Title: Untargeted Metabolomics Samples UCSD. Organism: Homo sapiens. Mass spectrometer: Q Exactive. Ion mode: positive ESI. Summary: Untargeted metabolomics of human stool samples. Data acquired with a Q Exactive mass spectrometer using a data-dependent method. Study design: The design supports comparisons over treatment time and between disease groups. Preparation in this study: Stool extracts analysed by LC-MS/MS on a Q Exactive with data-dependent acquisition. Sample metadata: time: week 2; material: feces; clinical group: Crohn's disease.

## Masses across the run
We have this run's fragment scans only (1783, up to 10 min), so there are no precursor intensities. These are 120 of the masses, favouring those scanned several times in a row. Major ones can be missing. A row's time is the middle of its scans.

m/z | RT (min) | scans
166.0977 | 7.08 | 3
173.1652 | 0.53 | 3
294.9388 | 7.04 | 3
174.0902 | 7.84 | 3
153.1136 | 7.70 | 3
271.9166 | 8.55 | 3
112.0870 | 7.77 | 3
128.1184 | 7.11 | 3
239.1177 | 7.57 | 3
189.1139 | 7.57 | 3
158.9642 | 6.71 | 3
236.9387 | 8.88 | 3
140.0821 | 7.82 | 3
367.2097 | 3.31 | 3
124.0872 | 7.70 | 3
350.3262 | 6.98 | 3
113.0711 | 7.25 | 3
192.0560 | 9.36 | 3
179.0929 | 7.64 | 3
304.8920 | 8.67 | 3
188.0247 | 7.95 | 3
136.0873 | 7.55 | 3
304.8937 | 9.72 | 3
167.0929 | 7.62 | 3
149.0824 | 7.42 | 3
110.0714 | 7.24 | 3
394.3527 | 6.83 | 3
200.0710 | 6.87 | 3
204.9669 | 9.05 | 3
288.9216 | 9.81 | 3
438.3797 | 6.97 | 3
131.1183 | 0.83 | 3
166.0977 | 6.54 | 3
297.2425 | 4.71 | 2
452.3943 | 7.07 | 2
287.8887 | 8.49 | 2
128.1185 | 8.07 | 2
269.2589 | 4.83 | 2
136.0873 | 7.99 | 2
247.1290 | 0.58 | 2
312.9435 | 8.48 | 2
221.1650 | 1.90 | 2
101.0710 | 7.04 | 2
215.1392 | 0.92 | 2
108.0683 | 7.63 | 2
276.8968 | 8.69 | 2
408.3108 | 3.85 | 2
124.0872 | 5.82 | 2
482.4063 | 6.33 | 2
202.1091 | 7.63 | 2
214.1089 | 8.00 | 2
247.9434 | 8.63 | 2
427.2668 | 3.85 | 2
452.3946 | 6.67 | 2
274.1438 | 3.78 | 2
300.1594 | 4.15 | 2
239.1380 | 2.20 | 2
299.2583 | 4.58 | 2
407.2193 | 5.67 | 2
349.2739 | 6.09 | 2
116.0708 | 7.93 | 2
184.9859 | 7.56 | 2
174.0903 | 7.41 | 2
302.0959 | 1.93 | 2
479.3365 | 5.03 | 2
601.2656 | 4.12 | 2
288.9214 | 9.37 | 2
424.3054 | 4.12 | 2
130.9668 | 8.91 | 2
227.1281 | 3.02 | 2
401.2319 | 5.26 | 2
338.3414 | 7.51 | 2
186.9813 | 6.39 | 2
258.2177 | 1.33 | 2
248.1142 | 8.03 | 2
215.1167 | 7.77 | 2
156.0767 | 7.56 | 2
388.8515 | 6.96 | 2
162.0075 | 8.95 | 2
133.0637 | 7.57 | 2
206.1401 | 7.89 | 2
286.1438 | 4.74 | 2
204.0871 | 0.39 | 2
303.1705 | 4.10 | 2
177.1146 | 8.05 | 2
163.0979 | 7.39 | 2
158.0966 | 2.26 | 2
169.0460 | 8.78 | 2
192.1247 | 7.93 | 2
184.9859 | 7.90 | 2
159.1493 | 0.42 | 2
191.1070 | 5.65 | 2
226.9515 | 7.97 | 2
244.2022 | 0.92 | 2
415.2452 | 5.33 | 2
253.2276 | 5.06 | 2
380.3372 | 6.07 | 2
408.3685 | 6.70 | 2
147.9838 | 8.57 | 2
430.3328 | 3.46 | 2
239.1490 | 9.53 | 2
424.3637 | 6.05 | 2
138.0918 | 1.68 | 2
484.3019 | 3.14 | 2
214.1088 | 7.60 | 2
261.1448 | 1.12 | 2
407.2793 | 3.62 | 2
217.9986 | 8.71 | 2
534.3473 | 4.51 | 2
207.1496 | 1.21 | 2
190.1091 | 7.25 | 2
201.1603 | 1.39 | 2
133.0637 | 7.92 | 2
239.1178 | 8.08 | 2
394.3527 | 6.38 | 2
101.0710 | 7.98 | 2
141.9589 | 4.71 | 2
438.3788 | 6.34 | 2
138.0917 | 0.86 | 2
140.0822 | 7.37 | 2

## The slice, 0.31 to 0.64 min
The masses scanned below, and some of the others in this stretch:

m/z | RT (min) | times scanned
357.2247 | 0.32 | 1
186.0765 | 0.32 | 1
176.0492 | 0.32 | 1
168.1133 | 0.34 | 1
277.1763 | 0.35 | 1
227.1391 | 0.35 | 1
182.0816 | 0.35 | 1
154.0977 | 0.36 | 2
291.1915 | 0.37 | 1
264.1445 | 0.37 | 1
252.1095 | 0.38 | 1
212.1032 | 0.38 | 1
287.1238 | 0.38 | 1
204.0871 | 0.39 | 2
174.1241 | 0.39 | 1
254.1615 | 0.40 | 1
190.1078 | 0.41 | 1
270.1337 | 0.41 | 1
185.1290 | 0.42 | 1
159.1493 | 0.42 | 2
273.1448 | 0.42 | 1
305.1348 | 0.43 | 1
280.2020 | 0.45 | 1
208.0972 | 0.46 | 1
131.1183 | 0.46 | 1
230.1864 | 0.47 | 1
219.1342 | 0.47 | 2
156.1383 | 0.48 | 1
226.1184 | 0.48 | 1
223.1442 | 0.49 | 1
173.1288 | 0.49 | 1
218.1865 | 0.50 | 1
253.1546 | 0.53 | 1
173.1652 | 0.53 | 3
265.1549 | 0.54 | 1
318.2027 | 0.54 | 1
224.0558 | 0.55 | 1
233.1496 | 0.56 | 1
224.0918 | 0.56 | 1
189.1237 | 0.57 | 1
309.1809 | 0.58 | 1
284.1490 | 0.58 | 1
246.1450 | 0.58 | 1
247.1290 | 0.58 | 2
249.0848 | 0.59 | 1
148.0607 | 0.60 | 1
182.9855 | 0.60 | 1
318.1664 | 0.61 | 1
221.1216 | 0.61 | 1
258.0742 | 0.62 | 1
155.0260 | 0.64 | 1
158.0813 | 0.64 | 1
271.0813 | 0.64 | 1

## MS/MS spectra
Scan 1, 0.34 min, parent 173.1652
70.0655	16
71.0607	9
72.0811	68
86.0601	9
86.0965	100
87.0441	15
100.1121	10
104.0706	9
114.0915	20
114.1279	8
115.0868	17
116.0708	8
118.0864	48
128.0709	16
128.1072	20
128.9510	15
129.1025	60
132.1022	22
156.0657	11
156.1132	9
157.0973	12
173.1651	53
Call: Neutral losses: C2H7N to 128.1072, C3H9N to 114.0915. Fragments: 129.1025 C6H13N2O+, 86.0965 C5H12N+, 72.0811 C4H10N+. Ion C9H21N2O+, likely [M+H]+ of C9H20N2O; structure open.

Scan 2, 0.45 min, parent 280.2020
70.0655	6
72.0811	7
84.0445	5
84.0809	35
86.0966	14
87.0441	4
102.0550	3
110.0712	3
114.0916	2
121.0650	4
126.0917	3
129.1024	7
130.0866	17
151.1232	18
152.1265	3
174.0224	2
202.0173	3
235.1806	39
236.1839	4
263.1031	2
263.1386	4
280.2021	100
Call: Neutral losses: CH3NO to 235.1806. By mass alone: 151.1232 C9H15N2+, 130.0866 C6H12NO2+, 129.1024 C6H13N2O+, 86.0966 C5H12N+, 84.0809 C5H10N+. Formula candidates: C15H26N3O2+ 0.45. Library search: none.

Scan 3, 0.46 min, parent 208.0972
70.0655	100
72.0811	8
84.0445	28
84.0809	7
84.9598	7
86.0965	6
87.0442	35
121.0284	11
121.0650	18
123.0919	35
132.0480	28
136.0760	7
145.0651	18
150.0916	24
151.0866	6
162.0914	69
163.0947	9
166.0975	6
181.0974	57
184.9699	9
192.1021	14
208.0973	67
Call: Peaks explained: 162.0914 C10H12NO+, 150.0916 C9H12NO+, 121.0650 C8H9O+, 87.0442 C4H7O2+, 84.0445 C4H6NO+, 70.0655 C4H8N+. Ion formula C11H14NO3+; adduct and structure open.

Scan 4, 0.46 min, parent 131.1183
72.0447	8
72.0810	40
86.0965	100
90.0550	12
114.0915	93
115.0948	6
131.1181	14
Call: Assigned ions: 114.0915 C6H12NO+, 86.0965 C5H12N+, 72.0810 C4H10N+, 72.0447 C3H6NO+. Ion formula C6H15N2O+; adduct and structure open. Possibly formed in the source.

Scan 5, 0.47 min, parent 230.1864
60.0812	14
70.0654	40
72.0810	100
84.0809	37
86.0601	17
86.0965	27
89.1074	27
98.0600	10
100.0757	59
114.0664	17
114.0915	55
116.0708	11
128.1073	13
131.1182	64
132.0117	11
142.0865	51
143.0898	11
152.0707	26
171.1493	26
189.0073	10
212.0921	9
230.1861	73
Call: Fragment formulas: 131.1182 C6H15N2O+, 100.0757 C5H10NO+, 72.0810 C4H10N+. Ion C11H24N3O2+, likely [M+H]+ of C11H23N3O2; structure open.

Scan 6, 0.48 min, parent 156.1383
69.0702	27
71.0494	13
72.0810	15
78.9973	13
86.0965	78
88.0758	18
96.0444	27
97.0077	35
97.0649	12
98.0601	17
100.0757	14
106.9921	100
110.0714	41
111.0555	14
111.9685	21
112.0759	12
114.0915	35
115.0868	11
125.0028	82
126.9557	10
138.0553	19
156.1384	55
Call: Elutes with scan 1, and the two masses fit one molecule, C9H20N2O, as [M+H]+ there and [M+H-NH3]+ here. So this ion is probably C9H18NO+.

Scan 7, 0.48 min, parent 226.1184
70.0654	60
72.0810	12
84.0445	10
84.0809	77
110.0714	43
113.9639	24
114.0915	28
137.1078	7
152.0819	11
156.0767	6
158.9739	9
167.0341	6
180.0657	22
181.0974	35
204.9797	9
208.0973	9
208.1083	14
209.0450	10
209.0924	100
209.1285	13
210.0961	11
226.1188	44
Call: Fragment formulas: 209.0924 C10H13N2O3+, 84.0809 C5H10N+. Ion C10H16N3O3+, likely [M+H]+ of C10H15N3O3; structure open.

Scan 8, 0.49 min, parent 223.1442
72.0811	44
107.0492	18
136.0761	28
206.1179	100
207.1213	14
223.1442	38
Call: Assigned product ions: 206.1179 C12H16NO2+, 72.0811 C4H10N+. Ion formula C12H19N2O2+; adduct and structure open.

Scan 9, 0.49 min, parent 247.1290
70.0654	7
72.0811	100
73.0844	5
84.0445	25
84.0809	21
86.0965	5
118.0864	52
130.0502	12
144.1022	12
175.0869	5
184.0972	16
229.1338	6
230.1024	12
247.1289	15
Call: Neutral losses: NH3 to 230.1024, C5H7NO3 to 118.0864. Peaks explained: 118.0864 C5H12NO2+, 84.0445 C4H6NO+, 72.0811 C4H10N+. [M+H]+ of C10H18N2O5; best candidate, uncertain: gamma-glutamylvaline, CC(C)C(NC(=O)CCC(N)C(=O)O)C(=O)O. Likely class: Carboxylic acids and derivatives.
Ranked candidates for C10H18N2O5 [M+H]+:
- gamma-glutamylvaline, CC(C)C(NC(=O)CCC(N)C(=O)O)C(=O)O: 68%
- 2-amino-5-[[(1S)-1-carboxybutyl]amino]-5-oxopentanoic acid, CCCC(NC(=O)CCC(N)C(=O)O)C(=O)O: 4%
- none of these: 28%

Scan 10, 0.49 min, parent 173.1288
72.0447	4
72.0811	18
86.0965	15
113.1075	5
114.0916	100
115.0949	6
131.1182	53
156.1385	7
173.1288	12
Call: Assigned product ions: 131.1182 C6H15N2O+, 114.0916 C6H12NO+, 72.0811 C4H10N+. Neutral formula C8H16N2O2 ([M+H]+); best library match N-(4-acetamidobutyl)acetamide, SMILES CC(=O)NCCCCNC(C)=O.

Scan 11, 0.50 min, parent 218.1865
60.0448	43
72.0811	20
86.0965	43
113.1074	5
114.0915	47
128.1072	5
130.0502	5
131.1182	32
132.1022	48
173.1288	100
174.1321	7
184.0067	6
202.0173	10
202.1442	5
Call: Neutral losses: C2H7N to 173.1288. Assigned ions: 173.1288 C8H17N2O2+, 132.1022 C6H14NO2+, 114.0915 C6H12NO+. Tentative composition C10H24N3O2+.

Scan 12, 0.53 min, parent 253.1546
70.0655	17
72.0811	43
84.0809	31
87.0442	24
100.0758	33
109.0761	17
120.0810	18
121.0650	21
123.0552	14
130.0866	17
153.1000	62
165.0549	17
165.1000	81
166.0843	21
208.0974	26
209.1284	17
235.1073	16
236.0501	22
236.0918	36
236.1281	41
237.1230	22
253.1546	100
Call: Neutral losses: NH3 to 236.1281, C2H7N to 208.0974. Ion formula C13H21N2O3+; adduct and structure open. A better scan would help confirm this.

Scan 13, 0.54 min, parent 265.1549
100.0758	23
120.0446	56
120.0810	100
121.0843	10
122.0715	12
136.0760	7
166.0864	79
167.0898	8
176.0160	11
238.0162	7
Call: Assigned ions: 166.0864 C9H12NO2+, 120.0810 C8H10N+. Tentatively 2-(5-aminopentanoylamino)-3-phenylpropanoic acid, NCCCCC(=O)NC(Cc1ccccc1)C(=O)O or a related isomer (C14H20N2O3, [M+H]+). Likely class: Carboxylic acids and derivatives.
Ranked candidates for C14H20N2O3 [M+H]+:
- 2-(5-aminopentanoylamino)-3-phenylpropanoic acid, NCCCCC(=O)NC(Cc1ccccc1)C(=O)O: 24%
- 2-(4-aminopentanoylamino)-3-phenylpropanoic acid, CC(N)CCC(=O)NC(Cc1ccccc1)C(=O)O: 11%
- 2-[(4-amino-2-methylbutanoyl)amino]-3-phenylpropanoic acid, CC(CCN)C(=O)NC(Cc1ccccc1)C(=O)O: 4%
- none of these: 61%

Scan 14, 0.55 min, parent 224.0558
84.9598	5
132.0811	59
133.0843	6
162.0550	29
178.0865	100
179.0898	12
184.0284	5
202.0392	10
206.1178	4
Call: Ion formula C10H10NO5+; adduct and structure open. A better scan would help confirm this. Some main peaks are unassigned, so the spectrum may be mixed.

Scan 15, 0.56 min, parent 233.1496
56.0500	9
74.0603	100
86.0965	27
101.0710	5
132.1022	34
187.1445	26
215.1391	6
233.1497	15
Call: Neutral losses: CH2O2 to 187.1445. Ion C10H21N2O4+, likely [M+H]+ of C10H20N2O4; structure open.

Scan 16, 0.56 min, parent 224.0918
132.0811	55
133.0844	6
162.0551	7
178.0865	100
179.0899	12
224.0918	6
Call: Neutral losses: CH2O2 to 178.0865. Assigned product ions: 178.0865 C10H12NO2+, 162.0551 C9H8NO2+, 132.0811 C9H10N+. [M+H]+ of C11H13NO4; best candidate, uncertain: 2-(carboxymethylamino)-3-phenylpropanoic acid, O=C(O)CNC(Cc1ccccc1)C(=O)O. Likely class: Carboxylic acids and derivatives.
Ranked candidates for C11H13NO4 [M+H]+:
- 2-(carboxymethylamino)-3-phenylpropanoic acid, O=C(O)CNC(Cc1ccccc1)C(=O)O: 51%
- none of these: 49%

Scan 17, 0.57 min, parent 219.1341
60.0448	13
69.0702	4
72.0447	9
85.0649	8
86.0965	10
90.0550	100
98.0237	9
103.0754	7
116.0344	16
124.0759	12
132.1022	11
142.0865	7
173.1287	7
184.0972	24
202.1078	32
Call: Peaks explained: 202.1078 C9H16NO4+, 184.0972 C9H14NO3+, 124.0759 C7H10NO+, 116.0344 C4H6NO3+, 90.0550 C3H8NO2+, 60.0448 C2H6NO+. Ion C9H19N2O4+, likely [M+H]+ of C9H18N2O4; structure open.
Ranked candidates for C9H18N2O4 [M+H]+:
- Pantothenamide, CC(C)(CO)C(O)C(=O)NCCC(N)=O: 47%
- CC(C)(CN)C(O)C(=O)NCCC(=O)O: 4%
- none of these: 49%

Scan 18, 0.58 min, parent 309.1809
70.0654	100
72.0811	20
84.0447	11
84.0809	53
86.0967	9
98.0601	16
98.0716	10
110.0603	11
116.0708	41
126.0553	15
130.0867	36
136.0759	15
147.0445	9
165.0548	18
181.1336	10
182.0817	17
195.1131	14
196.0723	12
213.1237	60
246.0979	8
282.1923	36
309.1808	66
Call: Tentative composition C16H25N2O4+.

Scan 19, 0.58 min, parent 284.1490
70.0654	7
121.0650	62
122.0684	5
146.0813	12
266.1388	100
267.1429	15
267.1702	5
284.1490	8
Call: Assigned product ions: 266.1388 C14H20NO4+, 146.0813 C6H12NO3+, 121.0650 C8H9O+, 70.0654 C4H8N+. Ion C14H22NO5+, likely [M+H]+ of C14H21NO5; structure open.

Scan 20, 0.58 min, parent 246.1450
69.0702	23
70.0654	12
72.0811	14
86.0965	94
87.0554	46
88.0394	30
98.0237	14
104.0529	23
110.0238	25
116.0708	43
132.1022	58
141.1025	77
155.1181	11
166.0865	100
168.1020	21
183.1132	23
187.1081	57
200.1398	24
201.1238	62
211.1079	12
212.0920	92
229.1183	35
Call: Assigned product ions: 201.1238 C9H17N2O3+, 187.1081 C8H15N2O3+, 166.0865 C9H12NO2+, 141.1025 C7H13N2O+, 132.1022 C6H14NO2+, 86.0965 C5H12N+. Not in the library, but it fragments like aspartylleucine (CC(C)CC(NC(=O)C(N)CC(=O)O)C(=O)O) offset by -0.9840 = +HN -O. Formula C10H19N3O4, [M+H]+. The scaffold is a hypothesis.

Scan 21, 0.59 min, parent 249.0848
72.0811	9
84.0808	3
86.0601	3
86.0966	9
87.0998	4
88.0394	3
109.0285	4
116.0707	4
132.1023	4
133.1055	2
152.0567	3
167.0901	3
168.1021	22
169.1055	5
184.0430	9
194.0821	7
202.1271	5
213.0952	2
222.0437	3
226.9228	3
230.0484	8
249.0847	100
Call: Ion C10H14N2NaO4+, likely [M+Na]+ of C10H14N2O4; structure open. Another ion of the same compound would help confirm this.

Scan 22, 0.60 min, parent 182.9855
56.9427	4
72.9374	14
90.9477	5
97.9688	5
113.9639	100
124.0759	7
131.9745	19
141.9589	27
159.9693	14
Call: Reads as inorganic or metal-containing ion.

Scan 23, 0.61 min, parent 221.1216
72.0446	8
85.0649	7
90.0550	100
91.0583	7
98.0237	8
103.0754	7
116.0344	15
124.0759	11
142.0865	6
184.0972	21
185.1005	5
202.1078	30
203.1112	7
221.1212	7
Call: [M+H]+ of C9H17NO5, probably pantothenic acid, CC(C)(CO)C(O)C(=O)NCCC(=O)O. What was isolated is the M+1 isotope of that ion.

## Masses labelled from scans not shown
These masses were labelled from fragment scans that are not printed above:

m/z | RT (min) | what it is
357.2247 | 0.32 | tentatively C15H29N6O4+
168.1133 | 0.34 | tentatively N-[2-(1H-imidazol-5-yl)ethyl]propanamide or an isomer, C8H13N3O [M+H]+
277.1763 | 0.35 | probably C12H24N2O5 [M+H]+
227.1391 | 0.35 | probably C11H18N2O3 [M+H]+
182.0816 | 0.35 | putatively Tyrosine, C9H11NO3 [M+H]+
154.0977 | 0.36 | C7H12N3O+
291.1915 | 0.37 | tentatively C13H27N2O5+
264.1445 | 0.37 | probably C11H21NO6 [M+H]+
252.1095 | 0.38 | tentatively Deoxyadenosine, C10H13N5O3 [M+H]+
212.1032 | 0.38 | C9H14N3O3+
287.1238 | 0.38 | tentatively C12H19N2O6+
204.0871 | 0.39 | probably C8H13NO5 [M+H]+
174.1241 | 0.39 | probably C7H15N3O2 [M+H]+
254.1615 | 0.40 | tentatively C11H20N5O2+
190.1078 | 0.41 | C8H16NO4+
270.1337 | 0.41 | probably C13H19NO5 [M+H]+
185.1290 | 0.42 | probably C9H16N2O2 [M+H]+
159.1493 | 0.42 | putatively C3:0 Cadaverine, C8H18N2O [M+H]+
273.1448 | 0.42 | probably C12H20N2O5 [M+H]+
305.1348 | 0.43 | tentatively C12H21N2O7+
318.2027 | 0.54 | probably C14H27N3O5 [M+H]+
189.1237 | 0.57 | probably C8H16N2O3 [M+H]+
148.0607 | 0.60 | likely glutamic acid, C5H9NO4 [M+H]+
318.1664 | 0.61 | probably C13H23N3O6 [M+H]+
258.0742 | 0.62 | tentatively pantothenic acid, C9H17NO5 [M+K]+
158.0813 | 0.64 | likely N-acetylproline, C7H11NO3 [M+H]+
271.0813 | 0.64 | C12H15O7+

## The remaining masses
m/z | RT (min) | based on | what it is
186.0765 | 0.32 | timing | probably [M+H-H2O]+ of the molecule that gives 204.0871 (C8H13NO5)
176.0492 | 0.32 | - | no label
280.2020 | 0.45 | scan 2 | no label
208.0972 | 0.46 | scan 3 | C11H14NO3+
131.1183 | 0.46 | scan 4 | C6H15N2O+
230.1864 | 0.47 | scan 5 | probably C11H23N3O2 [M+H]+
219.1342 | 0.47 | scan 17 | probably C9H18N2O4 [M+H]+
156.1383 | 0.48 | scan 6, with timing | probably [M+H-NH3]+ of the molecule that gives 173.1652 (C9H20N2O)
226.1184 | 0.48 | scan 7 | probably C10H15N3O3 [M+H]+
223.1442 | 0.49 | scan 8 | C12H19N2O2+
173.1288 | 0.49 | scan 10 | putatively N-(4-acetamidobutyl)acetamide, C8H16N2O2 [M+H]+
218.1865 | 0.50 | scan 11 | tentatively C10H24N3O2+
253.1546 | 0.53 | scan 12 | probably C13H21N2O3+
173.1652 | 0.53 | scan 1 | probably C9H20N2O [M+H]+
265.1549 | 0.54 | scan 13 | tentatively 2-(5-aminopentanoylamino)-3-phenylpropanoic acid or an isomer, C14H20N2O3 [M+H]+
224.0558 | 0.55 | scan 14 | probably C10H10NO5+ (the spectrum may be mixed)
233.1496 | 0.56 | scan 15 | probably C10H20N2O4 [M+H]+
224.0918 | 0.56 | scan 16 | tentatively 2-(carboxymethylamino)-3-phenylpropanoic acid, C11H13NO4 [M+H]+
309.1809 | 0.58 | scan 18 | tentatively C16H25N2O4+
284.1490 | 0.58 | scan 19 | probably C14H21NO5 [M+H]+
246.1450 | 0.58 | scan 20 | probably C10H19N3O4 [M+H]+
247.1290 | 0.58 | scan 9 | tentatively gamma-glutamylvaline, C10H18N2O5 [M+H]+
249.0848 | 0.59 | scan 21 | probably C10H14N2O4 [M+Na]+
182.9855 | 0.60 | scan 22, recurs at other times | probably an inorganic or metal-containing ion (perhaps background, or a peak's tail)
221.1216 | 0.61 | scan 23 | perhaps an isotope peak of C9H18NO5+
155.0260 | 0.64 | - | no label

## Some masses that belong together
- At 0.39 min, 2 masses probably come from one molecule, C8H13NO5: 204.0871 [M+H]+ and 186.0765 [M+H-H2O]+.
- At 0.53 min, 2 masses probably come from one molecule, C9H20N2O: 173.1652 [M+H]+ and 156.1383 [M+H-NH3]+.